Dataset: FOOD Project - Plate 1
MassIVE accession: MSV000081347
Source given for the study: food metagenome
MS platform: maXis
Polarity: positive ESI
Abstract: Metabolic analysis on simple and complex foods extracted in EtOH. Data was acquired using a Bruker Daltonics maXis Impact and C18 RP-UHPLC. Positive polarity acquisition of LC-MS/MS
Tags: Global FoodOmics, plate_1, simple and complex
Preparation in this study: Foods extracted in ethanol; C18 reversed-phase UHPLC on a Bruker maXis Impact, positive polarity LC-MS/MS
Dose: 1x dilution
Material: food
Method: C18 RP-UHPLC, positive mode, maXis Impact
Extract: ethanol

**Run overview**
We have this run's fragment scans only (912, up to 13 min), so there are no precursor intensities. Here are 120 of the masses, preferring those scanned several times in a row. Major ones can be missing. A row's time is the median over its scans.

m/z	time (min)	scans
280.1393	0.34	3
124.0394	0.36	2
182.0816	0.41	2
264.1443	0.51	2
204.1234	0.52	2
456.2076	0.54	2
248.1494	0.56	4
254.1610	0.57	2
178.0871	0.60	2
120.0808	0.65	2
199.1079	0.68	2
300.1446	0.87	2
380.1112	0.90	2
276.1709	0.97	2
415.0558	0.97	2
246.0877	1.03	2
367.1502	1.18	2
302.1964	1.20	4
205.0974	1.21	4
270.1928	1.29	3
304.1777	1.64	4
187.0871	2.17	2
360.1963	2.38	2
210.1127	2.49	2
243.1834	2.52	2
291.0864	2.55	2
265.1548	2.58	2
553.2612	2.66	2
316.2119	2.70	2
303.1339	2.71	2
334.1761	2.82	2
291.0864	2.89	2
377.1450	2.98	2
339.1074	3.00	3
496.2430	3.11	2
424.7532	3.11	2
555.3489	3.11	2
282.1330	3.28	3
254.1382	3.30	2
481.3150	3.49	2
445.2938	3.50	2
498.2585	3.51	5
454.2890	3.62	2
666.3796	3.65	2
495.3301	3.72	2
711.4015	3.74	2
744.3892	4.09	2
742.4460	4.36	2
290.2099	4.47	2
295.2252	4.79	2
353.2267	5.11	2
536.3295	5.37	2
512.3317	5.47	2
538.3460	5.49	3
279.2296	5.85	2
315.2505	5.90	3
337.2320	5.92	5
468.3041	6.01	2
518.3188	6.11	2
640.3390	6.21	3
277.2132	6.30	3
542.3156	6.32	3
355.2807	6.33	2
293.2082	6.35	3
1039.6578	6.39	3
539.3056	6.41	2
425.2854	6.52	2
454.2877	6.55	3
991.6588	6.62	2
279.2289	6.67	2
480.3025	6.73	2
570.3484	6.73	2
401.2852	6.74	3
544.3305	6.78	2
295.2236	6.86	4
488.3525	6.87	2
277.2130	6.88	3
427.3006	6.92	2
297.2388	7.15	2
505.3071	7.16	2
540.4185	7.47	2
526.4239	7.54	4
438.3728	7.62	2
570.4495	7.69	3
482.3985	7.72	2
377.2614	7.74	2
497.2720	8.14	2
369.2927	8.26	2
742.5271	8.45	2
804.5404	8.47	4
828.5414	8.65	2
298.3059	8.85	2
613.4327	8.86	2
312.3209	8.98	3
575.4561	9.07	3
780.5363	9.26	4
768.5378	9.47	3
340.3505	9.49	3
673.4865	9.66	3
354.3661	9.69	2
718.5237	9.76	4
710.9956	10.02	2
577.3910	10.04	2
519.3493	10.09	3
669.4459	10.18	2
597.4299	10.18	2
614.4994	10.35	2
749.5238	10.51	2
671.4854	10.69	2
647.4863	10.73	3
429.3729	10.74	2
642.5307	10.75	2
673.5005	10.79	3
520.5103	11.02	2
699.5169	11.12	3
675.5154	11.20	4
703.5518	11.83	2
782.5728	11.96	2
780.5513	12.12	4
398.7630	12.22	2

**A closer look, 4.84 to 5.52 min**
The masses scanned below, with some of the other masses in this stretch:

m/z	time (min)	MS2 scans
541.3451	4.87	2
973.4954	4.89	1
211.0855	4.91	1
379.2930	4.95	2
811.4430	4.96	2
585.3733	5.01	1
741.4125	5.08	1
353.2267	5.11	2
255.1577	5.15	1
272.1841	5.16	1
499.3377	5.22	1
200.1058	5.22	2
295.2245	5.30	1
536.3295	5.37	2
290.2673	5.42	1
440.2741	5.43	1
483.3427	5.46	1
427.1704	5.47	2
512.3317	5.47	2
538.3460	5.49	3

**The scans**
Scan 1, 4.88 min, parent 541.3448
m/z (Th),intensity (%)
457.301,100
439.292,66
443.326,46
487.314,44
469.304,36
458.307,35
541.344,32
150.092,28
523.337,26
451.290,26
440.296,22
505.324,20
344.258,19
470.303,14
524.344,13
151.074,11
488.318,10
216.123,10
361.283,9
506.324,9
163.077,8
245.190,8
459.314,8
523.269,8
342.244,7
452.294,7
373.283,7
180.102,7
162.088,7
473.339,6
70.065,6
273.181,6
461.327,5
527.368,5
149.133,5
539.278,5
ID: Ion C28H49N2O8+, likely [M+H]+ of C28H48N2O8; structure open.
Fragment ions: 541.344 = C28H49N2O8+ precursor | 523.337 = C28H47N2O7+ (H2O lost) | 505.324 = C28H45N2O6+ (2 H2O lost) | 487.314 = C28H43N2O5+ (3 H2O lost) | 469.304 = C28H41N2O4+ | 457.301 = C27H41N2O4+ | 451.290 = C28H39N2O3+ | 443.326 = C27H43N2O3+ | 439.292 = C27H39N2O3+ | 373.283 = C23H37N2O2+ | 361.283 = C22H37N2O2+ | 344.258 = C22H34NO2+ | 245.190 = C17H25O+ | 216.123 = C10H18NO4+ | 180.102 = C10H14NO2+ | 151.074 = C9H11O2+ | 150.092 = C9H12NO+ | 149.133 = C11H17+ | 70.065 = C4H8N+

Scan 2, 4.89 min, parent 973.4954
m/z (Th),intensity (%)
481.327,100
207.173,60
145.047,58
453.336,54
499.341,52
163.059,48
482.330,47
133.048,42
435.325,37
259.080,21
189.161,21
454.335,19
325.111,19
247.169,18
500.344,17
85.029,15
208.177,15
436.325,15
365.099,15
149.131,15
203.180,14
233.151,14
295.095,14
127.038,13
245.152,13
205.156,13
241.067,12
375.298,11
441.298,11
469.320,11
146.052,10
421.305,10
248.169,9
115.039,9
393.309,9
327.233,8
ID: Ion C48H77O20+, likely [M+H]+ of C48H76O20; structure open. Likely class: Prenol lipids.
Candidates for C48H76O20 [M+H]+, with the chance of each: Esculentoside L, COC(=O)C1(C)CCC2(C(=O)OC3OC(CO)C(O)C(O)C3O)CCC3(C)C(=CCC4C5(C)CCC(OC6OCC(OC7OC(CO)C(O)C(O)C7O)C(O)C6O)C(C)(CO)C5CCC43C)C2C1 (0.15) | COC(=O)C1(C)CCC2(C(=O)OC3OC(CO)C(O)C(O)C3O)CCC3(C)C(=CCC4C5(C)CCC(OC6OCC(O)C(OC7OC(CO)C(O)C(O)C7O)C6O)C(C)(CO)C5CCC43C)C2C1 (0.03) | COC(=O)C1(C)CCC2(C(=O)OC3OC(CO)C(O)C(O)C3O)CCC3(C)C(=CCC4C5(C)CCC(OC6OCC(O)C(O)C6OC6OC(CO)C(O)C(O)C6O)C(C)(CO)C5CCC43C)C2C1 (0.03) | not listed (0.79)
Fragment ions: 481.327 = C31H45O4+ | 441.298 = C28H41O4+ | 421.305 = C29H41O2+ | 365.099 = C21H17O6+ | 327.233 = C22H31O2+ | 325.111 = C12H21O10+ | 295.095 = C18H15O4+ | 259.080 = C11H15O7+ | 247.169 = C16H23O2+ | 245.152 = C16H21O2+ | 241.067 = C11H13O6+ | 233.151 = C15H21O2+ | 207.173 = C14H23O+ | 205.156 = C14H21O+ | 203.180 = C15H23+ | 189.161 = C14H21+ | 163.059 = C6H11O5+ | 149.131 = C11H17+ | 145.047 = C6H9O4+ | 133.048 = C5H9O4+ | 127.038 = C6H7O3+ | 115.039 = C5H7O3+ | 85.029 = C4H5O2+

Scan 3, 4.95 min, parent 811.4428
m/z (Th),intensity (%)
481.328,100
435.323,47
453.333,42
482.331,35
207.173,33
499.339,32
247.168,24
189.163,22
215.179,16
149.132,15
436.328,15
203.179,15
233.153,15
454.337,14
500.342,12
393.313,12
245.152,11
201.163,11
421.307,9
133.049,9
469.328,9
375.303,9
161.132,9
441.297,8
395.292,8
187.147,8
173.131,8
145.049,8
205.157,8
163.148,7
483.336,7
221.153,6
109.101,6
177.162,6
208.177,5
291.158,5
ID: [M+H]+ of C42H66O15; a weak lead is Esculentoside C, COC(=O)C1(C)CCC2(C(=O)O)CCC3(C)C(=CCC4C5(C)CCC(OC6OCC(OC7OC(CO)C(O)C(O)C7O)C(O)C6O)C(C)(CO)C5CCC43C)C2C1 or something close to it. Likely class: Prenol lipids.
Candidates for C42H66O15 [M+H]+, with the chance of each: Esculentoside C, COC(=O)C1(C)CCC2(C(=O)O)CCC3(C)C(=CCC4C5(C)CCC(OC6OCC(OC7OC(CO)C(O)C(O)C7O)C(O)C6O)C(C)(CO)C5CCC43C)C2C1 (0.25) | COC(=O)C1(C)CCC2(C(=O)OC3OC(CO)C(O)C(O)C3O)CCC3(C)C(=CCC4C5(C)CCC(OC6OCC(O)C(O)C6O)C(C)(CO)C5CCC43C)C2C1 (0.25) | COC(=O)C1(C)CCC2(C(=O)O)CCC3(C)C(=CCC4C5(C)CCC(OC6OCC(O)C(O)C6OC6OC(CO)C(O)C(O)C6O)C(C)(CO)C5CCC43C)C2C1 (0.07) | not listed (0.43)
Fragment ions: 499.339 = C31H47O5+ | 481.328 = C31H45O4+ | 469.328 = C30H45O4+ | 453.333 = C30H45O3+ | 441.297 = C28H41O4+ | 435.323 = C30H43O2+ | 421.307 = C29H41O2+ | 395.292 = C27H39O2+ | 393.313 = C28H41O+ | 375.303 = C28H39+ | 291.158 = C17H23O4+ | 247.168 = C16H23O2+ | 245.152 = C16H21O2+ | 233.153 = C15H21O2+ | 221.153 = C14H21O2+ | 215.179 = C16H23+ | 207.173 = C14H23O+ | 205.157 = C14H21O+ | 203.179 = C15H23+ | 201.163 = C15H21+ | 189.163 = C14H21+ | 187.147 = C14H19+ | 177.162 = C13H21+ | 173.131 = C13H17+ | 163.148 = C12H19+ | 161.132 = C12H17+ | 149.132 = C11H17+ | 145.049 = C6H9O4+ | 133.049 = C5H9O4+ | 109.101 = C8H13+

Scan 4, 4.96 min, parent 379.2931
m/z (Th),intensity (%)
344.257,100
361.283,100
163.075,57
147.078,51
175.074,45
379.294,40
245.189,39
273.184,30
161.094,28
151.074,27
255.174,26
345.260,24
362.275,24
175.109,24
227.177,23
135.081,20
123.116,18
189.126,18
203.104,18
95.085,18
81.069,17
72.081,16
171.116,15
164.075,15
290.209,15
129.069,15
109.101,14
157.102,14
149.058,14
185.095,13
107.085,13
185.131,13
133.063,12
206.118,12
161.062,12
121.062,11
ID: Tentative composition C22H39N2O3+. This scan alone may not settle the call.
Fragment ions: 379.294 = C22H39N2O3+ precursor | 361.283 = C22H37N2O2+ (H2O lost) | 344.257 = C22H34NO2+ (H2O + NH3 lost) | 290.209 = C18H28NO2+ (C4H11NO lost) | 245.189 = C17H25O+ | 206.118 = C12H16NO2+ | 203.104 = C13H15O2+ | 189.126 = C13H17O+ | 185.131 = C14H17+ | 185.095 = C13H13O+ | 175.109 = C12H15O+ | 175.074 = C11H11O2+ | 171.116 = C13H15+ | 163.075 = C10H11O2+ | 161.094 = C11H13O+ | 157.102 = C12H13+ | 151.074 = C9H11O2+ | 149.058 = C9H9O2+ | 147.078 = C10H11O+ | 135.081 = C9H11O+ | 133.063 = C9H9O+ | 129.069 = C10H9+ | 123.116 = C9H15+ | 109.101 = C8H13+ | 107.085 = C8H11+ | 95.085 = C7H11+ | 81.069 = C6H9+ | 72.081 = C4H10N+

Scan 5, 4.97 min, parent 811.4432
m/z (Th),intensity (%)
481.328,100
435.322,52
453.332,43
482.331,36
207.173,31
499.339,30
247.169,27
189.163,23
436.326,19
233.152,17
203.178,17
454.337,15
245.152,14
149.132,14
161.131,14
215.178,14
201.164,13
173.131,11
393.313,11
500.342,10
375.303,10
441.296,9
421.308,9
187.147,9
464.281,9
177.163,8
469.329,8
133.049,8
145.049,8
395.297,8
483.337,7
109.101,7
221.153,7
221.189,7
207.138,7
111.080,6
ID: [M+H]+ of C42H66O15; a weak lead is Esculentoside C, COC(=O)C1(C)CCC2(C(=O)O)CCC3(C)C(=CCC4C5(C)CCC(OC6OCC(OC7OC(CO)C(O)C(O)C7O)C(O)C6O)C(C)(CO)C5CCC43C)C2C1 or something close to it. Likely class: Prenol lipids.
Candidates for C42H66O15 [M+H]+, with the chance of each: Esculentoside C, COC(=O)C1(C)CCC2(C(=O)O)CCC3(C)C(=CCC4C5(C)CCC(OC6OCC(OC7OC(CO)C(O)C(O)C7O)C(O)C6O)C(C)(CO)C5CCC43C)C2C1 (0.25) | COC(=O)C1(C)CCC2(C(=O)OC3OC(CO)C(O)C(O)C3O)CCC3(C)C(=CCC4C5(C)CCC(OC6OCC(O)C(O)C6O)C(C)(CO)C5CCC43C)C2C1 (0.25) | COC(=O)C1(C)CCC2(C(=O)O)CCC3(C)C(=CCC4C5(C)CCC(OC6OCC(O)C(O)C6OC6OC(CO)C(O)C(O)C6O)C(C)(CO)C5CCC43C)C2C1 (0.07) | not listed (0.43)
Fragment ions: 499.339 = C31H47O5+ | 481.328 = C31H45O4+ | 469.329 = C30H45O4+ | 453.332 = C30H45O3+ | 441.296 = C28H41O4+ | 435.322 = C30H43O2+ | 421.308 = C29H41O2+ | 393.313 = C28H41O+ | 375.303 = C28H39+ | 247.169 = C16H23O2+ | 245.152 = C16H21O2+ | 233.152 = C15H21O2+ | 221.189 = C15H25O+ | 221.153 = C14H21O2+ | 215.178 = C16H23+ | 207.173 = C14H23O+ | 207.138 = C13H19O2+ | 203.178 = C15H23+ | 201.164 = C15H21+ | 189.163 = C14H21+ | 187.147 = C14H19+ | 177.163 = C13H21+ | 173.131 = C13H17+ | 161.131 = C12H17+ | 149.132 = C11H17+ | 145.049 = C6H9O4+ | 133.049 = C5H9O4+ | 111.080 = C7H11O+ | 109.101 = C8H13+

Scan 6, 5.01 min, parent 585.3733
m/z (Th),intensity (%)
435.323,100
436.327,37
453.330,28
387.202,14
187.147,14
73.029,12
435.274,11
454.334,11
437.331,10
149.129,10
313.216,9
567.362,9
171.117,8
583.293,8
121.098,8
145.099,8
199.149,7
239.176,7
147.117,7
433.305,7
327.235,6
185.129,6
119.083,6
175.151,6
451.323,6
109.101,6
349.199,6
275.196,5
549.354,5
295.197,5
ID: Tentative composition C35H53O7+. This scan alone may not settle the call.
Fragment ions: 567.362 = C35H51O6+ (H2O lost) | 549.354 = C35H49O5+ (2 H2O lost) | 453.330 = C30H45O3+ | 451.323 = C30H43O3+ | 435.323 = C30H43O2+ | 435.274 = C25H39O6+ | 433.305 = C30H41O2+ | 349.199 = C20H29O5+ | 313.216 = C21H29O2+ | 239.176 = C18H23+ | 199.149 = C15H19+ | 187.147 = C14H19+ | 171.117 = C13H15+ | 147.117 = C11H15+ | 145.099 = C11H13+ | 109.101 = C8H13+ | 73.029 = C3H5O2+

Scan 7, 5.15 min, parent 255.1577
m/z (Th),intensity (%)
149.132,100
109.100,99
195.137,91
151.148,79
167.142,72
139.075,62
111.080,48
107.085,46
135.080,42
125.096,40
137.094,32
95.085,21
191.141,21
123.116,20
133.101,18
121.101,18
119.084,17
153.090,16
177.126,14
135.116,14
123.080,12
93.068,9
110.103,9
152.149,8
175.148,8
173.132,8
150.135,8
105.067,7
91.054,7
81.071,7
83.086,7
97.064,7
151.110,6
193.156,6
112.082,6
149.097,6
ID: The ion is C14H23O4+.
Fragment ions: 195.137 = C12H19O2+ (C2H4O2 lost) | 191.141 = C13H19O+ (CH2O2 + H2O lost) | 177.126 = C12H17O+ (C2H6O3 lost) | 175.148 = C13H19+ (CH4O4 lost) | 173.132 = C13H17+ | 167.142 = C11H19O+ (C3H4O3 lost) | 153.090 = C9H13O2+ | 151.148 = C11H19+ | 151.110 = C10H15O+ | 149.132 = C11H17+ | 149.097 = C10H13O+ | 139.075 = C8H11O2+ | 137.094 = C9H13O+ | 135.116 = C10H15+ | 135.080 = C9H11O+ | 133.101 = C10H13+ | 125.096 = C8H13O+ | 123.116 = C9H15+ | 123.080 = C8H11O+ | 121.101 = C9H13+ | 119.084 = C9H11+ | 111.080 = C7H11O+ | 109.100 = C8H13+ | 107.085 = C8H11+ | 97.064 = C6H9O+ | 95.085 = C7H11+ | 93.068 = C7H9+ | 91.054 = C7H7+ | 83.086 = C6H11+ | 81.071 = C6H9+

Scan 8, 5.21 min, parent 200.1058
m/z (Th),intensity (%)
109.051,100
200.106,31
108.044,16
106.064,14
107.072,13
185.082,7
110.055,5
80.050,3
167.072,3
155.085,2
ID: [M+H]+ of C13H13NO; a weak lead is 3-(4-methylanilino)phenol, Cc1ccc(Nc2cccc(O)c2)cc1 or something close to it. Likely class: Benzene and substituted derivatives.
Fragment ions: 200.106 = C13H14NO+ precursor | 108.044 = C6H6NO+ (C7H8 lost) | 106.064 = C7H8N+ (C6H6O lost)

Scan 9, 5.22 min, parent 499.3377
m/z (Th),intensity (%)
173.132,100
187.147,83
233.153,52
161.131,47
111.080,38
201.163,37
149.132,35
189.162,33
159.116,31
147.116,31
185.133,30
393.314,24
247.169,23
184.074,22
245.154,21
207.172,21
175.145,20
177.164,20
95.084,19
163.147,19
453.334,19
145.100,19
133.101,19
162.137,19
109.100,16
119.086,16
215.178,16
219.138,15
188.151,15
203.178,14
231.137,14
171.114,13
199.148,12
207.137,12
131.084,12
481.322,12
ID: Ion C31H47O5+, likely [M+H]+ of C31H46O5; structure open.
Fragment ions: 453.334 = C30H45O3+ (CH2O2 lost) | 393.314 = C28H41O+ | 247.169 = C16H23O2+ | 245.154 = C16H21O2+ | 233.153 = C15H21O2+ | 231.137 = C15H19O2+ | 219.138 = C14H19O2+ | 215.178 = C16H23+ | 207.172 = C14H23O+ | 207.137 = C13H19O2+ | 203.178 = C15H23+ | 201.163 = C15H21+ | 199.148 = C15H19+ | 189.162 = C14H21+ | 187.147 = C14H19+ | 185.133 = C14H17+ | 177.164 = C13H21+ | 173.132 = C13H17+ | 163.147 = C12H19+ | 161.131 = C12H17+ | 159.116 = C12H15+ | 149.132 = C11H17+ | 147.116 = C11H15+ | 145.100 = C11H13+ | 133.101 = C10H13+ | 131.084 = C10H11+ | 119.086 = C9H11+ | 111.080 = C7H11O+ | 109.100 = C8H13+ | 95.084 = C7H11+

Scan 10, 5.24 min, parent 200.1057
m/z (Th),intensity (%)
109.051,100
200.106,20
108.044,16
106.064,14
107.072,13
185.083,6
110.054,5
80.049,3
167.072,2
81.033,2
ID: [M+H]+ of C13H13NO; a weak lead is 3-(4-methylanilino)phenol, Cc1ccc(Nc2cccc(O)c2)cc1 or something close to it. Likely class: Benzene and substituted derivatives.
Fragment ions: 200.106 = C13H14NO+ precursor | 108.044 = C6H6NO+ (C7H8 lost) | 106.064 = C7H8N+ (C6H6O lost)

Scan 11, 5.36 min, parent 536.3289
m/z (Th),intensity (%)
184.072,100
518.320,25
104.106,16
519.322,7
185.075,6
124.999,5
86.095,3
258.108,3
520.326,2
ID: Ion C26H51NO8P+, likely [M+H]+ of C26H50NO8P; structure open. Likely class: Glycerophospholipids.
Fragment ions: 518.320 = C26H49NO7P+ (H2O lost) | 184.072 = C5H15NO4P+ | 124.999 = C2H6O4P+ | 104.106 = C5H14NO+

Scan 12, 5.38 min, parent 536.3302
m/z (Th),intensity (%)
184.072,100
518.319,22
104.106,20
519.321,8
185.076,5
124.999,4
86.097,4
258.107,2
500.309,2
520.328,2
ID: Ion C26H51NO8P+, likely [M+H]+ of C26H50NO8P; structure open.
Fragment ions: 518.319 = C26H49NO7P+ (H2O lost) | 184.072 = C5H15NO4P+ | 124.999 = C2H6O4P+ | 104.106 = C5H14NO+ | 86.097 = C5H12N+

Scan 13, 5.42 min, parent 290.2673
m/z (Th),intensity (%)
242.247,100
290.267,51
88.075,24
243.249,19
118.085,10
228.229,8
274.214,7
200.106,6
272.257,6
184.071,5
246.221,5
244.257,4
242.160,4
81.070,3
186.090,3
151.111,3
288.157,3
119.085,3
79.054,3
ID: Ion C16H36NO3+, likely [M+H]+ of C16H35NO3; structure open.
Candidates for C16H35NO3 [M+H]+, with the chance of each: N,N-bis(2-hydroxyethyl)dodecan-1-amine oxide, CCCCCCCCCCCC[N+]([O-])(CCO)CCO (0.46) | not listed (0.54)
Fragment ions: 290.267 = C16H36NO3+ precursor | 272.257 = C16H34NO2+ (H2O lost) | 242.247 = C15H32NO+ (CH4O2 lost) | 228.229 = C14H30NO+ (C2H6O2 lost) | 118.085 = C5H12NO2+ | 88.075 = C4H10NO+

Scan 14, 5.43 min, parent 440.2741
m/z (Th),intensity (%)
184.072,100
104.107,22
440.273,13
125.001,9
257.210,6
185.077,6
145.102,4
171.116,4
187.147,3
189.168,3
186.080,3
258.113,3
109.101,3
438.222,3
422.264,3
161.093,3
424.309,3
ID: Likely the lipid LPC 12:0 (C20H42NO7P, [M+H]+). This scan alone may not settle the call.
Fragment ions: 440.273 = C20H43NO7P+ precursor | 257.210 = C15H29O3+ | 184.072 = C5H15NO4P+ | 171.116 = C13H15+ | 145.102 = C11H13+ | 125.001 = C2H6O4P+ | 104.107 = C5H14NO+

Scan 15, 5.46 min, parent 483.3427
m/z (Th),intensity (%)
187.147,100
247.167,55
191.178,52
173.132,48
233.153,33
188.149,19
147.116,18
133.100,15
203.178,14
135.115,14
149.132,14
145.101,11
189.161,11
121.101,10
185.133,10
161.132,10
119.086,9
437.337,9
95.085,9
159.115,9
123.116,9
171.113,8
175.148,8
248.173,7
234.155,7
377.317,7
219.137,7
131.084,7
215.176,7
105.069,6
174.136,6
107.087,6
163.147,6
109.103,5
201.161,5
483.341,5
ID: The ion is C31H47O4+. Likely class: Prenol lipids.
Fragment ions: 483.341 = C31H47O4+ precursor | 437.337 = C30H45O2+ (CH2O2 lost) | 377.317 = C28H41+ | 247.167 = C16H23O2+ | 233.153 = C15H21O2+ | 219.137 = C14H19O2+ | 215.176 = C16H23+ | 203.178 = C15H23+ | 201.161 = C15H21+ | 191.178 = C14H23+ | 189.161 = C14H21+ | 187.147 = C14H19+ | 185.133 = C14H17+ | 175.148 = C13H19+ | 173.132 = C13H17+ | 163.147 = C12H19+ | 161.132 = C12H17+ | 159.115 = C12H15+ | 149.132 = C11H17+ | 147.116 = C11H15+ | 145.101 = C11H13+ | 135.115 = C10H15+ | 133.100 = C10H13+ | 131.084 = C10H11+ | 123.116 = C9H15+ | 121.101 = C9H13+ | 119.086 = C9H11+ | 107.087 = C8H11+ | 105.069 = C8H9+ | 95.085 = C7H11+

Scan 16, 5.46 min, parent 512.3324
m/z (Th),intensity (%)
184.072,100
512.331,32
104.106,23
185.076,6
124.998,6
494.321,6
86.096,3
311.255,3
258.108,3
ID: Tentatively the lipid LPC 16:0;O (C24H50NO8P, [M+H]+).
Fragment ions: 512.331 = C24H51NO8P+ precursor | 494.321 = C24H49NO7P+ (H2O lost) | 184.072 = C5H15NO4P+ | 124.998 = C2H6O4P+ | 104.106 = C5H14NO+

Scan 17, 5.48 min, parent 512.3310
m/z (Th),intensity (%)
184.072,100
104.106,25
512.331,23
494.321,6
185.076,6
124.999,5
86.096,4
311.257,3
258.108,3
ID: Tentatively the lipid LPC 16:0;O (C24H50NO8P, [M+H]+).
Fragment ions: 512.331 = C24H51NO8P+ precursor | 494.321 = C24H49NO7P+ (H2O lost) | 184.072 = C5H15NO4P+ | 124.999 = C2H6O4P+ | 104.106 = C5H14NO+

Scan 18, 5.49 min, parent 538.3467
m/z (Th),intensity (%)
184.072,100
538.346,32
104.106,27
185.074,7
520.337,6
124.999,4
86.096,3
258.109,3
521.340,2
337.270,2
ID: Likely the lipid LPC 18:1;O (C26H52NO8P, [M+H]+).
Fragment ions: 538.346 = C26H53NO8P+ precursor | 520.337 = C26H51NO7P+ (H2O lost) | 184.072 = C5H15NO4P+ | 124.999 = C2H6O4P+ | 104.106 = C5H14NO+

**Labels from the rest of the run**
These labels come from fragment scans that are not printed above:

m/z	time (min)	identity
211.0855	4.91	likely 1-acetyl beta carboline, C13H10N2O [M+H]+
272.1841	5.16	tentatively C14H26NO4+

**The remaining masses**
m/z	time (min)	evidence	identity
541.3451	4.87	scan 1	probably C28H48N2O8 [M+H]+
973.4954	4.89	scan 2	probably C48H76O20 [M+H]+
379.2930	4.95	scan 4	tentatively C22H39N2O3+
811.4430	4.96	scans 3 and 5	tentatively Esculentoside C or an isomer, C42H66O15 [M+H]+
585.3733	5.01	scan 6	tentatively C35H53O7+
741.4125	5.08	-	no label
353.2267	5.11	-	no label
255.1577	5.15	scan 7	C14H23O4+
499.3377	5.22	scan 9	probably C31H46O5 [M+H]+
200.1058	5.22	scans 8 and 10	tentatively 3-(4-methylanilino)phenol or an isomer, C13H13NO [M+H]+
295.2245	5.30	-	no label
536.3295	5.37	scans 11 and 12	probably C26H50NO8P [M+H]+
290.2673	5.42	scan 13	probably C16H35NO3 [M+H]+
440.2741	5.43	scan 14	likely LPC 12:0, C20H42NO7P [M+H]+, often an added standard
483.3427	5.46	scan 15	C31H47O4+
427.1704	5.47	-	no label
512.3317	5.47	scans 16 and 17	tentatively LPC 16:0;O, C24H50NO8P [M+H]+
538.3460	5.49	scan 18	likely LPC 18:1;O, C26H52NO8P [M+H]+